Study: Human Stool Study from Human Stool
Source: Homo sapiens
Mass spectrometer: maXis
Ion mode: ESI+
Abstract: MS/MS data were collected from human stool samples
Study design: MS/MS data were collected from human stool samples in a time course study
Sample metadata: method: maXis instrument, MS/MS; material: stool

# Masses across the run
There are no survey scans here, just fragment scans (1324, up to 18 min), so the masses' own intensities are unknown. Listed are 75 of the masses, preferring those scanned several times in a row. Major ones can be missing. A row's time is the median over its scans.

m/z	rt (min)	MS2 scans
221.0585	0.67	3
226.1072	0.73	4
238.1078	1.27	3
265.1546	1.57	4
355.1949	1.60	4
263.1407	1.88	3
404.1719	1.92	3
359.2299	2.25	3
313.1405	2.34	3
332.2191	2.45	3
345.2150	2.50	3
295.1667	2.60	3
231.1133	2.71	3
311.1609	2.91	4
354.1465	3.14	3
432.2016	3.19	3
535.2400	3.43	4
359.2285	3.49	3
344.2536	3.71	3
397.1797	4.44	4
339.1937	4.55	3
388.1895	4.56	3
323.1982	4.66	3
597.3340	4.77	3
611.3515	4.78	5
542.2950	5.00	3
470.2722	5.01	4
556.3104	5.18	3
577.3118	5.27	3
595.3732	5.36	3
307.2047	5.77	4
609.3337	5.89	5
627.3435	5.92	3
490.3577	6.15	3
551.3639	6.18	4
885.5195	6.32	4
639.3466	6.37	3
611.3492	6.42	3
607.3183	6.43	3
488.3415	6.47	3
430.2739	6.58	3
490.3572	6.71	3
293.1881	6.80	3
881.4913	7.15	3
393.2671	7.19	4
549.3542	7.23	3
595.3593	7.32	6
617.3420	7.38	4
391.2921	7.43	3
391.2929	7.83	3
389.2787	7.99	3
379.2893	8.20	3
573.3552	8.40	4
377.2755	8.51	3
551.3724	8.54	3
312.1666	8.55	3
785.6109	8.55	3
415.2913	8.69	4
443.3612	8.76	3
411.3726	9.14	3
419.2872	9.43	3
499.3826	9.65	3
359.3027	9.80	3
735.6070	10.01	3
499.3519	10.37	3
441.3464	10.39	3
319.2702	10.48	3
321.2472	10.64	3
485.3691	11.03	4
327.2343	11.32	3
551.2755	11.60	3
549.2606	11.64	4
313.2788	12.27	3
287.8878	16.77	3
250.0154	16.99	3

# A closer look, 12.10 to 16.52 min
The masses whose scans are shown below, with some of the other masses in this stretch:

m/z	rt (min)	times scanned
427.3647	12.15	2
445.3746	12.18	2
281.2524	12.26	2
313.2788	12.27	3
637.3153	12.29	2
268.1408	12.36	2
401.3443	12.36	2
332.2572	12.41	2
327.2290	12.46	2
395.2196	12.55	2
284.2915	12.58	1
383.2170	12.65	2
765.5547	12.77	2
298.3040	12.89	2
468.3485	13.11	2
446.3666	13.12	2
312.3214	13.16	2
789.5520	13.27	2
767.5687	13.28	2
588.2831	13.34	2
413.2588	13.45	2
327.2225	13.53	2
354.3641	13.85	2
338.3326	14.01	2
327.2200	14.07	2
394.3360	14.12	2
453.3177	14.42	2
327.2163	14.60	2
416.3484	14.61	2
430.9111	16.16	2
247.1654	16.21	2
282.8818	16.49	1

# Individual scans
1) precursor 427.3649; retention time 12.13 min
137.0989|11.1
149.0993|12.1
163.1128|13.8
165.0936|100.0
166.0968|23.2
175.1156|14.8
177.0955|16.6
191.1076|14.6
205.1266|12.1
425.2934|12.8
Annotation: No formula scored well. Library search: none.

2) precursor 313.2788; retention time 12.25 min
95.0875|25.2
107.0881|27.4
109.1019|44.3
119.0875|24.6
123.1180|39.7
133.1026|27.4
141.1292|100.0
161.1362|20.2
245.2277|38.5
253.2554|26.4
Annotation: Low-mass fragments fit 141.1292 C9H17O+, 109.1019 C8H13+. No formula scored well. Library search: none.

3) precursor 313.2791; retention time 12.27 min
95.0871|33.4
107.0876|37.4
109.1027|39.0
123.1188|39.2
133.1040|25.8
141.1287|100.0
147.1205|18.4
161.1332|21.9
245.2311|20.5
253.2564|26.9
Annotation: Losses from the precursor: C2H4O2 to 253.2564. Low-mass fragments fit 109.1027 C8H13+, 95.0871 C7H11+. No formula scored well. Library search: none.

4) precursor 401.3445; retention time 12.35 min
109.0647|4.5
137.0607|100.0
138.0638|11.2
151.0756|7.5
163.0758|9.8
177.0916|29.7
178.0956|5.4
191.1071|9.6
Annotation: The ion is C27H45O2+. Estimated probability 0.91. Class: Prenol lipids. A better scan would help confirm this.
Possible structures for C27H44O2 [M+H]+ (probability): 0.28 CC(=CCCC1(C)CCc2cc(O)cc(C)c2O1)CCCC(C)CCCC(C)C; 0.72 none of these
Peak formulas, by exact mass: 191.1071 C12H15O2+; 177.0916 C11H13O2+; 163.0758 C10H11O2+; 151.0756 C9H11O2+; 137.0607 C8H9O2+; 109.0647 C7H9O+

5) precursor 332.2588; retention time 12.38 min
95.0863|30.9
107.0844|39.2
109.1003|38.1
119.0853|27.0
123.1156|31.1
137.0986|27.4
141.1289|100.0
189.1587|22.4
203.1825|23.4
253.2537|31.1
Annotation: Ion formula probably C21H34NO2+.

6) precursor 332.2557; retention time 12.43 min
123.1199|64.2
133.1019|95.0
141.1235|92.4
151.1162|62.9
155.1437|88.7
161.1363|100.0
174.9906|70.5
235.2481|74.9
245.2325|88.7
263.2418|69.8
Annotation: Ion formula probably C21H34NO2+. A better scan would help confirm this. Some main peaks are unassigned, so the spectrum may be mixed.

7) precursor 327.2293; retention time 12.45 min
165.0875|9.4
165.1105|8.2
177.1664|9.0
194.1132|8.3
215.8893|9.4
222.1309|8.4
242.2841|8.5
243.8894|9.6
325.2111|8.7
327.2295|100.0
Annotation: Ion formula probably C20H32NaO2+. A better scan would help confirm this.

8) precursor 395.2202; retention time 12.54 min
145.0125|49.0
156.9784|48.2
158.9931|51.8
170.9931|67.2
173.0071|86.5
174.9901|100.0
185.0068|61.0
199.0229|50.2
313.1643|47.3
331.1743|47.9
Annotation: Reads as metal adduct ion. A better scan would help confirm this. Estimated probability 0.59.

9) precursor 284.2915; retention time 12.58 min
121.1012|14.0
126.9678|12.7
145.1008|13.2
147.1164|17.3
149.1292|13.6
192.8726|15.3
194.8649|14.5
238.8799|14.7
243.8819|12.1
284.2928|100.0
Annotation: Ion formula probably C18H38NO+. A better scan would help confirm this. Some main peaks are unassigned, so the spectrum may be mixed.

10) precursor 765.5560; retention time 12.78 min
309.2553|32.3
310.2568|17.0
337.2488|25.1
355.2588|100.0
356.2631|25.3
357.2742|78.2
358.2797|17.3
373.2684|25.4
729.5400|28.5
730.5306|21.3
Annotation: Ion formula probably C48H77O7+. A better scan would help confirm this. Some main peaks are unassigned, so the spectrum may be mixed.

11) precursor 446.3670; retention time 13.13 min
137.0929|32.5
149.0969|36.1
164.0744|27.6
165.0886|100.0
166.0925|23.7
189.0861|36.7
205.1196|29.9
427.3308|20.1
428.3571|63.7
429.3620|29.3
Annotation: Losses from the precursor: H2O to 428.3571. No formula scored well. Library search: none.

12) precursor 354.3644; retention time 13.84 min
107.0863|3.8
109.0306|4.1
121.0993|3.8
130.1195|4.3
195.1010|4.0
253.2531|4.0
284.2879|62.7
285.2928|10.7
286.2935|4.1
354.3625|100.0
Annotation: Low-mass fragments fit 107.0863 C8H11+. No formula scored well. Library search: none.

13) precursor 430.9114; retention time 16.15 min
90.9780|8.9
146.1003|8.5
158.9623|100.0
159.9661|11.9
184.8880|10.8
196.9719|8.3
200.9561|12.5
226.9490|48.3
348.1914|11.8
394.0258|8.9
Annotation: Reads as salt cluster ion. A better scan would help confirm this. Estimated probability 0.70.

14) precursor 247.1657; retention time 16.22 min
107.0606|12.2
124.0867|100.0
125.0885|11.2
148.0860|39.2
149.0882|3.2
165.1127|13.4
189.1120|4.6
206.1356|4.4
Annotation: Ion formula probably C12H19N6+. Estimated probability 0.74.
Peak formulas, by exact mass: 189.1120 C10H13N4+ (loss of C2H6N2); 165.1127 C8H13N4+ (loss of C4H6N2); 148.0860 C8H10N3+ (loss of C4H9N3); 124.0867 C6H10N3+; 107.0606 C6H7N2+

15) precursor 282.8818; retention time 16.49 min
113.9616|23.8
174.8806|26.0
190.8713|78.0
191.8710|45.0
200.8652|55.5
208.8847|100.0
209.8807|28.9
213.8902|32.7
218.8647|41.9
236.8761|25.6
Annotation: Reads as inorganic or metal-containing ion. A better scan would help confirm this. Estimated probability 0.76.

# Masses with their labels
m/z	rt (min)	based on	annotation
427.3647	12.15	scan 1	unknown
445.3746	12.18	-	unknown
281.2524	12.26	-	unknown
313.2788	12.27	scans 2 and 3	unknown
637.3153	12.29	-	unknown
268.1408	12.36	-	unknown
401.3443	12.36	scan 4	probably C27H45O2+
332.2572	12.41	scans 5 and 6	tentatively C21H34NO2+
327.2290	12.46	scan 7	tentatively C20H32NaO2+
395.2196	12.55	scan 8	probably a metal adduct ion
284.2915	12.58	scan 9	tentatively C18H38NO+ (the spectrum may be mixed)
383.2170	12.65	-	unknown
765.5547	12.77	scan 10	tentatively C48H77O7+ (the spectrum may be mixed)
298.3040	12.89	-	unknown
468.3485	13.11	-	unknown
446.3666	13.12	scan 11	unknown
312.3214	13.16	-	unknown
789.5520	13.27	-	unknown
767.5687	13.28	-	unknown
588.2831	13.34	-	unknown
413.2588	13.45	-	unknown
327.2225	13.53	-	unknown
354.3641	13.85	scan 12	unknown
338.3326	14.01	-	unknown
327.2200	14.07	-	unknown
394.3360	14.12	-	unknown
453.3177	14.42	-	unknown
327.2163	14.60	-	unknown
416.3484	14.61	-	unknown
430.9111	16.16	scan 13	probably a salt cluster ion
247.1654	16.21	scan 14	tentatively C12H19N6+
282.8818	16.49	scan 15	probably an inorganic or metal-containing ion